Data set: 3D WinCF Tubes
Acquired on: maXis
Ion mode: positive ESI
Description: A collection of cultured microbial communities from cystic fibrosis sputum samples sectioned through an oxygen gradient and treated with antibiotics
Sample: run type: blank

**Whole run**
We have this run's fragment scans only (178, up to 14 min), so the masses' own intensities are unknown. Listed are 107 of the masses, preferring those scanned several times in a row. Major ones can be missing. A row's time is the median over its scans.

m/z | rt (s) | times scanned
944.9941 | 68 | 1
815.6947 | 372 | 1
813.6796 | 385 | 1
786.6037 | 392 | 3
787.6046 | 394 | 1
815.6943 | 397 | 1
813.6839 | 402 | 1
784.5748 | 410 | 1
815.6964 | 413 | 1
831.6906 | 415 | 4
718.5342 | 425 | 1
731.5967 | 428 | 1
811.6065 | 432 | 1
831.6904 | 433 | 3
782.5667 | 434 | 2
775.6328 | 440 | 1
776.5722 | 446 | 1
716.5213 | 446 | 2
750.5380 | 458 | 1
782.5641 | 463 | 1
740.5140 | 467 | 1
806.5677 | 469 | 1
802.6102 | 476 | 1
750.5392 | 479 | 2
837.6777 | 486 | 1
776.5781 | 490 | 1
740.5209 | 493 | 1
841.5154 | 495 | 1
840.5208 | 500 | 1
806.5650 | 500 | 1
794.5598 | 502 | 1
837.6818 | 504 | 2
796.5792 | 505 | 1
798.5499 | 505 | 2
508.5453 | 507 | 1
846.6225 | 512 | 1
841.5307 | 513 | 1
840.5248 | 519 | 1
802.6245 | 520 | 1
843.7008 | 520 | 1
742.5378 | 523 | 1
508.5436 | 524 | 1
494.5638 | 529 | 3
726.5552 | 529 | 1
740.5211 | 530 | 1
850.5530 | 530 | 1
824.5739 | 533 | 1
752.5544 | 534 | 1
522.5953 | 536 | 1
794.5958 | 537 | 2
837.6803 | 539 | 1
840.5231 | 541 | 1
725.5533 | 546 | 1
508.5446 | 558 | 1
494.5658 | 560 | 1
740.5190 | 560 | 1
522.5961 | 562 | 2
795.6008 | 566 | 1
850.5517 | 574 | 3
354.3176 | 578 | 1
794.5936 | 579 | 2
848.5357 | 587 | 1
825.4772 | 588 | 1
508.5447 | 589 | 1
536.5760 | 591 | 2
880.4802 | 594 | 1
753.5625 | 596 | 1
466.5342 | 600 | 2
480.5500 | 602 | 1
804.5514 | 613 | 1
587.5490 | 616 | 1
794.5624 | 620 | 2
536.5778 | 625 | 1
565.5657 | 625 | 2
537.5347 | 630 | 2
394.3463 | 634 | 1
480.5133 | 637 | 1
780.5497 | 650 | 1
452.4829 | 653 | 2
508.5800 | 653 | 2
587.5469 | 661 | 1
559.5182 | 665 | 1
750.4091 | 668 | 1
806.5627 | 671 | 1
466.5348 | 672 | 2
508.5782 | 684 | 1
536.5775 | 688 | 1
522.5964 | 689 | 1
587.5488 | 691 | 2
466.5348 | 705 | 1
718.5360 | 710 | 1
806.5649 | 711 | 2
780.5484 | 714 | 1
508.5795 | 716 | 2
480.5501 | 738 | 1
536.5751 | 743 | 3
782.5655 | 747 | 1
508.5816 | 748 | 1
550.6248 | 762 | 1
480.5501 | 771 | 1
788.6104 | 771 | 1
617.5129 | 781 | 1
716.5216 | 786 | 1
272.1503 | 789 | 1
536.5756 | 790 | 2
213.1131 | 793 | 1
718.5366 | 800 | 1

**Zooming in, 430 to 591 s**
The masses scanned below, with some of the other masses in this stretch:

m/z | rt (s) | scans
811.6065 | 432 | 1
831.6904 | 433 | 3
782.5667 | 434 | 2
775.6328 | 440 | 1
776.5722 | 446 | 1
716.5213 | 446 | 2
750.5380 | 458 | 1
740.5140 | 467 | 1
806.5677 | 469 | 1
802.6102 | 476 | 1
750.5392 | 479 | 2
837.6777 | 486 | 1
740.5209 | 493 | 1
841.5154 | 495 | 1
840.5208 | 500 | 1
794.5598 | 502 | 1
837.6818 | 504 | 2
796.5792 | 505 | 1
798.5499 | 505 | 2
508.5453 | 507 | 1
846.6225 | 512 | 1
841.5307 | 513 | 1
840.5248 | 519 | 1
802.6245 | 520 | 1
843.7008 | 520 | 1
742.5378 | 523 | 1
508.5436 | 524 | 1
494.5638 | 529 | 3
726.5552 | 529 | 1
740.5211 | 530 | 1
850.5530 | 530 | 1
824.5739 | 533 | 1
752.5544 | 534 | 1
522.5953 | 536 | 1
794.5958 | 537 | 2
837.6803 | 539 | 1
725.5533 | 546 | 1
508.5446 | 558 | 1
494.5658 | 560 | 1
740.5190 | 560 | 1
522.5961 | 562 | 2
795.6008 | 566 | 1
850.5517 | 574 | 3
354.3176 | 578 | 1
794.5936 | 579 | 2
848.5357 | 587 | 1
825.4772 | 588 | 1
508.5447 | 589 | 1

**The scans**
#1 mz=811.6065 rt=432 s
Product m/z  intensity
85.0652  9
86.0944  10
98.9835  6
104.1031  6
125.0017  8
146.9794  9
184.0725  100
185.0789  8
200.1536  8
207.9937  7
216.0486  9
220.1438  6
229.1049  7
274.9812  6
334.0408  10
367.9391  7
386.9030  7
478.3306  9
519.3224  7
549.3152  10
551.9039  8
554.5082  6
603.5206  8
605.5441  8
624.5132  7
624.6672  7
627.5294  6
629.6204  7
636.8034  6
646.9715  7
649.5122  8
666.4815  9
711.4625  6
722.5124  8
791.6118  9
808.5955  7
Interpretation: Tentatively the lipid PC 38:4 (C46H84NO8P, [M+H]+). What was isolated is the M+1 isotope of that ion. Estimated probability 0.50.

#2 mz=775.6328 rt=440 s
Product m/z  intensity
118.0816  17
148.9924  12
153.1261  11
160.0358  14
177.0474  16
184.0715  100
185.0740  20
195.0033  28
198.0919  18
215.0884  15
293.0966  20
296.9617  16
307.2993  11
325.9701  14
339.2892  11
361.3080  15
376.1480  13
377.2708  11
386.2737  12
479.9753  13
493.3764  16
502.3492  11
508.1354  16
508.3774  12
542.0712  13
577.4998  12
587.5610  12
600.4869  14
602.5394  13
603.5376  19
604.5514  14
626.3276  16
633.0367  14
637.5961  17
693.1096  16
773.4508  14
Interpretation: Ion formula probably C43H88N2O7P+.

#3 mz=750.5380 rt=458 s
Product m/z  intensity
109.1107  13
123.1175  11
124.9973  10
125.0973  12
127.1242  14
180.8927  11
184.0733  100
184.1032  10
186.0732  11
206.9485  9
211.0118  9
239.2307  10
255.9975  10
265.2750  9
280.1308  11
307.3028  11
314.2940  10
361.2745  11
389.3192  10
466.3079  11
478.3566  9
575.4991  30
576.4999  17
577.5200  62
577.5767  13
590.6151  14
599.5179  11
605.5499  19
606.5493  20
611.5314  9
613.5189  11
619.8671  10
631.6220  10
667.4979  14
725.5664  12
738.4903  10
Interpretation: Fragments with one fitting formula: 123.1175 C9H15+. Tentative formulas, best first: C41H78NNaO7P+ 0.10. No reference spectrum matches.

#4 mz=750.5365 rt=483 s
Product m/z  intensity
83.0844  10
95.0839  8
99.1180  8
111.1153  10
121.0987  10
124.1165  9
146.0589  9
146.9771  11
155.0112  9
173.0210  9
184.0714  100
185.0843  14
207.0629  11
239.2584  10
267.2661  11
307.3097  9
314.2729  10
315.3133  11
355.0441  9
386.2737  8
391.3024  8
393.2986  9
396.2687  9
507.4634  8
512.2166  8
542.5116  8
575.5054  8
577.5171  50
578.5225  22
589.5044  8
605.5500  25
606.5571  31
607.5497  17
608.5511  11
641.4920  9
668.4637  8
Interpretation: Ion formula probably C43H77NO7P+.

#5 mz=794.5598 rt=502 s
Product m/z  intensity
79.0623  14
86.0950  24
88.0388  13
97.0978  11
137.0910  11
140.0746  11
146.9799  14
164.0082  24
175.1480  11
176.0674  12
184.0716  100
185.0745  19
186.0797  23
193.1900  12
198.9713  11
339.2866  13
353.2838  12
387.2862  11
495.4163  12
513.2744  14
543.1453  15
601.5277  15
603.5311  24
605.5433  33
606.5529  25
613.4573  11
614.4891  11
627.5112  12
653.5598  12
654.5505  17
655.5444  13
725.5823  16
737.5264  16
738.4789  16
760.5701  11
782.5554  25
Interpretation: Neutral losses: H2S to 760.5701. Fragments with one fitting formula: 88.0388 C3H6NO2+, 86.0950 C5H12N+. Formula: undetermined. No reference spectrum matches.

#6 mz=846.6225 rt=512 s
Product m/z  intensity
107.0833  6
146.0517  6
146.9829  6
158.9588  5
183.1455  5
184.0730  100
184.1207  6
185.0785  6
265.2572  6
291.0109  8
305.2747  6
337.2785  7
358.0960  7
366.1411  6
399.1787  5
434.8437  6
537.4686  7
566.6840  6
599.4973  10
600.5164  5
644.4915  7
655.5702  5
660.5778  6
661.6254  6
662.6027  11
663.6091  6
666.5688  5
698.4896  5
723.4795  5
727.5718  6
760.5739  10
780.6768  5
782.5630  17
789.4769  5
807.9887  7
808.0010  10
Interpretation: Ion formula probably C46H89NO10P+. Estimated probability 0.65.

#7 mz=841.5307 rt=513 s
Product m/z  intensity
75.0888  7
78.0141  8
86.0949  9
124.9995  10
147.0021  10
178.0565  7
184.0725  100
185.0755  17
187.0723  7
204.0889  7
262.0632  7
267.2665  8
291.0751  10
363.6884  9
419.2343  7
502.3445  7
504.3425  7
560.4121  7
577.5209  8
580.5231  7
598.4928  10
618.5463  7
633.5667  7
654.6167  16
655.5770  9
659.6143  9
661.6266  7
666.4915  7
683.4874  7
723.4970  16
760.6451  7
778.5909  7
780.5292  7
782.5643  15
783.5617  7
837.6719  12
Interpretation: Ion formula probably C44H78N2O11P+. Estimated probability 0.57.

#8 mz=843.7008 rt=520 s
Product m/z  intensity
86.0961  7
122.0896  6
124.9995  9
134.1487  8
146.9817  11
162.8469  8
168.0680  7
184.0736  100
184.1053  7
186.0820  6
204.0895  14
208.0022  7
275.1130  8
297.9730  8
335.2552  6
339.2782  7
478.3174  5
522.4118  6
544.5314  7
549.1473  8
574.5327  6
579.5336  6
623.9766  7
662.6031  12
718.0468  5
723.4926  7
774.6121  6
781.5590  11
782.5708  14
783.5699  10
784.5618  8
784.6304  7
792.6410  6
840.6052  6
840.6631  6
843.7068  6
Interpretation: Ion formula probably C48H96N2O7P+. A better scan would help confirm this. Estimated probability 0.71.

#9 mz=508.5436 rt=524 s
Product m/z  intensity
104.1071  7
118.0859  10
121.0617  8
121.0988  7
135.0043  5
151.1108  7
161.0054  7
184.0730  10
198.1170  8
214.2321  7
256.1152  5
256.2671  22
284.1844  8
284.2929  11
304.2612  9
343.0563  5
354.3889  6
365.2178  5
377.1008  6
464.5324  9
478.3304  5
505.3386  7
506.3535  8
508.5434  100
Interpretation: Fragments with one fitting formula: 118.0859 C5H12NO2+, 104.1071 C5H14NO+. Formula: undetermined. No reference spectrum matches.

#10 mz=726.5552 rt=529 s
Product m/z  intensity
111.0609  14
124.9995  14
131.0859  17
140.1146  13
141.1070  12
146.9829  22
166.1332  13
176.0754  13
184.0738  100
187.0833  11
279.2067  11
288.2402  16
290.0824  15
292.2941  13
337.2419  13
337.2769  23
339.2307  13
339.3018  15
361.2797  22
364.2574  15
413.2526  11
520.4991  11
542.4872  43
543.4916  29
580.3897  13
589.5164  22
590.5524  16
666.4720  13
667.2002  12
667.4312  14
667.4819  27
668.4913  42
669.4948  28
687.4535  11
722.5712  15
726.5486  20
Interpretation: Neutral losses: C3H9N to 667.4819. Tentatively the lipid SM 36:4;O2 (C41H77N2O6P, [M+H]+). What was isolated is the M+1 isotope of that ion. Estimated probability 0.51.

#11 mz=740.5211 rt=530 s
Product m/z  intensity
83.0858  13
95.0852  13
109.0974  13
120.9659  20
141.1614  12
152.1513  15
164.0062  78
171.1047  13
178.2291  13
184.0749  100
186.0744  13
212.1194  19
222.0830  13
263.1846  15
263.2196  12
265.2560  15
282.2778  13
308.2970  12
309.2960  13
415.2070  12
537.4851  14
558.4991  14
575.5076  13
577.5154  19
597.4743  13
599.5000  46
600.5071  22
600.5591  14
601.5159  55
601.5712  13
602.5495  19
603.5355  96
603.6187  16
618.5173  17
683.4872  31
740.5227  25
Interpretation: Neutral losses: C2H8NO4P to 599.5000. Ion formula probably C41H75NO8P+. Estimated probability 0.74. Likely class: Glycerophospholipids.

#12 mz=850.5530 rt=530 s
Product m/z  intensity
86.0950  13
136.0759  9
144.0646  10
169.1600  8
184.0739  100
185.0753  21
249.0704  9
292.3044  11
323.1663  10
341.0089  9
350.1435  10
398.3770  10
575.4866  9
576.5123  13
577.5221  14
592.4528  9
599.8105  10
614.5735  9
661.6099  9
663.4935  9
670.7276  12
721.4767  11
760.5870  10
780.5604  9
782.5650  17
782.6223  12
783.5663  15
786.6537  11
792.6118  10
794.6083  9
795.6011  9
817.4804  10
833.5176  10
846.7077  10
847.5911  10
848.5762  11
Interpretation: Ion formula probably C45H82NNaO10P+. Another ion of the same compound would help confirm this. Estimated probability 0.56.

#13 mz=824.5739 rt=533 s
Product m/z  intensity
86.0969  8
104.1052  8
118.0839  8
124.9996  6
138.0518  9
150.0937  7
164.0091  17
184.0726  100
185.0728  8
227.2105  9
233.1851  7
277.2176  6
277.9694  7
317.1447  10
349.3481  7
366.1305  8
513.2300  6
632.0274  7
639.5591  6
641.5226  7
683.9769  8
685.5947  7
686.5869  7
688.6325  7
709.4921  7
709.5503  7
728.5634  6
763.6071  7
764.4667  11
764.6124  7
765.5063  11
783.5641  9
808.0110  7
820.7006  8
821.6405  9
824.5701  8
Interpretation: Tentatively the lipid PC 38:4;O2 (C46H84NO10P, [M+H-H2O]+). Estimated probability 0.64.

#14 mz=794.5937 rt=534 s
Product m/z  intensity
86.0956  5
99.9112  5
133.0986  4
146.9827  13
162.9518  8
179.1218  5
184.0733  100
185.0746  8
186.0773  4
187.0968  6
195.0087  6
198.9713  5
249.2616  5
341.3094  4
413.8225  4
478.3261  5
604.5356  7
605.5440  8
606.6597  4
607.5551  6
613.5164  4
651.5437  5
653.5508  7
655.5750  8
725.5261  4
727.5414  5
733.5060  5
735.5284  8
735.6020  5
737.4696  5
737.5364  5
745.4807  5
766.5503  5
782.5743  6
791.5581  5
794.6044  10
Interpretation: Ion formula probably C42H85NO10P+. A better scan would help confirm this. Estimated probability 0.65.

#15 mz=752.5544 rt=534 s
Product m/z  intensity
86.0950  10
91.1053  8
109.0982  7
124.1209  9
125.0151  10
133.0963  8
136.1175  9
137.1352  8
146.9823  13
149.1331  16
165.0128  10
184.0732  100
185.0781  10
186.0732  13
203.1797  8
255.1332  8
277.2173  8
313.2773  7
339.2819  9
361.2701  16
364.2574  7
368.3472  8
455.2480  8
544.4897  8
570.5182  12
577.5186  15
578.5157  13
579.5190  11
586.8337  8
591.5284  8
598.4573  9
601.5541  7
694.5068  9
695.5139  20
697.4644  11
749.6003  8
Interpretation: Ion formula probably C43H79NO7P+.

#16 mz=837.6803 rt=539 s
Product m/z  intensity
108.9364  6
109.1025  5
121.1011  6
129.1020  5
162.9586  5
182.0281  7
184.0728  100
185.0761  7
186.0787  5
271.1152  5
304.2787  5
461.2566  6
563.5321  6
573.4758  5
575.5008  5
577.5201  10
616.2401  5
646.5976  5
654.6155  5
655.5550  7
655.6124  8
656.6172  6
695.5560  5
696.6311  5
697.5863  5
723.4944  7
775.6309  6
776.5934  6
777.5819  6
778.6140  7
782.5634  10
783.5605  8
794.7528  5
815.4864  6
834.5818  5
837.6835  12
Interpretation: C49H94N2O6P+; most likely C49H93N2O6P as [M+H]+. No structure assigned. Estimated probability 0.74. Likely class: Sphingolipids.

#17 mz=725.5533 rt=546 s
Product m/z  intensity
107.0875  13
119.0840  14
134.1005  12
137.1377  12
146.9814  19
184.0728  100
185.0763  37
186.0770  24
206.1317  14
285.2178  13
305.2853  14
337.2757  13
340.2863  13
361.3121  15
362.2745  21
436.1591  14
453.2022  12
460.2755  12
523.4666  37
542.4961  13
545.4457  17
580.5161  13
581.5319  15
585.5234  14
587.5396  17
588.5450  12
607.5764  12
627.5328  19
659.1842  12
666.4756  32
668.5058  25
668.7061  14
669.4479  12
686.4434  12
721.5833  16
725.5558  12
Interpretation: Neutral losses: C3H9N to 666.4756. Ion formula probably C41H78N2O6P+. A better scan would help confirm this.

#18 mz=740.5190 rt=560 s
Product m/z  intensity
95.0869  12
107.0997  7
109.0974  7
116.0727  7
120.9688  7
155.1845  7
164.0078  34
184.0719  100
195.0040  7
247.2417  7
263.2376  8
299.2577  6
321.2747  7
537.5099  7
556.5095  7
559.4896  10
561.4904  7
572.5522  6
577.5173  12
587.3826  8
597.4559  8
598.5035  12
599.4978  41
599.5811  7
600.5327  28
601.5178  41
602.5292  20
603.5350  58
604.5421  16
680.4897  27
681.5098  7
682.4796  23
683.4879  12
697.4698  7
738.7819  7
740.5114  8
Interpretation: Neutral losses: C2H8NO4P to 599.4978. Ion formula probably C41H75NO8P+. Estimated probability 0.57.

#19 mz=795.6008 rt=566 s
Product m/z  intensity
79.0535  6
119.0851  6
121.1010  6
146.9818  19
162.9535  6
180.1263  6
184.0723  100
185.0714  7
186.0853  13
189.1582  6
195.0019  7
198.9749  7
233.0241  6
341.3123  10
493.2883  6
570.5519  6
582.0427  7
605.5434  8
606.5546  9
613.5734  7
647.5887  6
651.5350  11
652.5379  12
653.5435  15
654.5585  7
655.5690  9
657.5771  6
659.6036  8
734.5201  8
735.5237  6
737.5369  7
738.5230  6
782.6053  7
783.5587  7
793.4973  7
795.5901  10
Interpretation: Tentatively the lipid SM 40:5;O3 (C45H83N2O7P, [M+H]+). Estimated probability 0.57.

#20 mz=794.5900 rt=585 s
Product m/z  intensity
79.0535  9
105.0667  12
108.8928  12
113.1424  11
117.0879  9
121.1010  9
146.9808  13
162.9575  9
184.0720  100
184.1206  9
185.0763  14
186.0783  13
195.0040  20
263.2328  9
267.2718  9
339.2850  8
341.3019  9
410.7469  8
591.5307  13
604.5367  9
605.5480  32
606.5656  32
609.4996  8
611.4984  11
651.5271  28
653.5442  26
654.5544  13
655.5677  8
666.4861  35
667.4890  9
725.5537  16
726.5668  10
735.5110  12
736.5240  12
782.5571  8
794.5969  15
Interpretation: Neutral losses: C3H9N to 735.5110. Ion formula probably C42H85NO10P+. Estimated probability 0.57. Likely class: Glycerophospholipids.

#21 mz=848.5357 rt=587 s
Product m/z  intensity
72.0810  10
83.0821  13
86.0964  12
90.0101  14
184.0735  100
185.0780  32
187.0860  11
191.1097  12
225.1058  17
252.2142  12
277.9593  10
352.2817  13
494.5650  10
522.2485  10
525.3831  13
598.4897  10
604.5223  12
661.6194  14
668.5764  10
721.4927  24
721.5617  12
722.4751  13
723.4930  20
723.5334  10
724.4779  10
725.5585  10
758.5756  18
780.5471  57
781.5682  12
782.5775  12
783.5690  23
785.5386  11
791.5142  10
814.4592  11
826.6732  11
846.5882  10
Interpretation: Ion formula probably C45H80NNaO10P+. Another ion of the same compound would help confirm this. Estimated probability 0.54.

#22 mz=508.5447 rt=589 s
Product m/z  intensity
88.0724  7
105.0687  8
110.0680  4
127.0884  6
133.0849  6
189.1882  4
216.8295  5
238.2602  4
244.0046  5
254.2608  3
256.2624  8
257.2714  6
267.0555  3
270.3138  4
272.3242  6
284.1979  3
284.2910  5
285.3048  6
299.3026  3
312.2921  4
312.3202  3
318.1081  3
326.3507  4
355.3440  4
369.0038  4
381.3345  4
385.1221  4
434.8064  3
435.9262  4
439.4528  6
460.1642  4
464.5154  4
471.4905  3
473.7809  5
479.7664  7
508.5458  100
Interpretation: Ion formula probably C34H70NO+.

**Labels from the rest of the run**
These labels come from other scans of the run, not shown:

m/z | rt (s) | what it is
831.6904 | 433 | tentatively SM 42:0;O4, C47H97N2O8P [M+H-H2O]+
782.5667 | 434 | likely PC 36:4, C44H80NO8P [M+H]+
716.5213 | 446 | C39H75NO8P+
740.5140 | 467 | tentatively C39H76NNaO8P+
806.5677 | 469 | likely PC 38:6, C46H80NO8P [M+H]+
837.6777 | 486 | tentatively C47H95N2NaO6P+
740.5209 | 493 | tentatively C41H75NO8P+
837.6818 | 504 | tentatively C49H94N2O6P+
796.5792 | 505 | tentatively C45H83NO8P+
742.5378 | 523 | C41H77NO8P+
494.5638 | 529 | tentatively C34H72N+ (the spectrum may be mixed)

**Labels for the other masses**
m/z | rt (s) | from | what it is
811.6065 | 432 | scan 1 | perhaps an isotope peak of C46H85NO8P+
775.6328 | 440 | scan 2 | tentatively C43H88N2O7P+
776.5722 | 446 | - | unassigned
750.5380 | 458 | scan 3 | unassigned
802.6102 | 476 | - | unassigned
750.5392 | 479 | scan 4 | tentatively C43H77NO7P+
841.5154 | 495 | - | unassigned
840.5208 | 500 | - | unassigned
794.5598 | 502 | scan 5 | unassigned
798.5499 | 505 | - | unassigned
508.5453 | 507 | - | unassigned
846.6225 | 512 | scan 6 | tentatively C46H89NO10P+
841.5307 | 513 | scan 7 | tentatively C44H78N2O11P+
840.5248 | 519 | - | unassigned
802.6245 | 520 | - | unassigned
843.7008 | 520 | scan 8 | tentatively C48H96N2O7P+
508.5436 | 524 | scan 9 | unassigned
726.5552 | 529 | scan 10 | perhaps an isotope peak of C41H78N2O6P+
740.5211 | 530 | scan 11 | tentatively C41H75NO8P+
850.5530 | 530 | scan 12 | tentatively C45H82NNaO10P+
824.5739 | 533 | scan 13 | tentatively PC 38:4;O2, C46H84NO10P [M+H-H2O]+
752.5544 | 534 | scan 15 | tentatively C43H79NO7P+
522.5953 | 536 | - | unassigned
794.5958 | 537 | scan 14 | tentatively C42H85NO10P+
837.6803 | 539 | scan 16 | probably C49H93N2O6P [M+H]+
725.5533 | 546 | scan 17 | tentatively C41H78N2O6P+
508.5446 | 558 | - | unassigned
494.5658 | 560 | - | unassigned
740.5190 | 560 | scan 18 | tentatively C41H75NO8P+
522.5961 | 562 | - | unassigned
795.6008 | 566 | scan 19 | tentatively SM 40:5;O3, C45H83N2O7P [M+H]+
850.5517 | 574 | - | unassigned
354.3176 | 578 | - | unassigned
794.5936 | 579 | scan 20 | tentatively C42H85NO10P+
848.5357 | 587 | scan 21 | tentatively C45H80NNaO10P+
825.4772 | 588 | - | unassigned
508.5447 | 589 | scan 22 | tentatively C34H70NO+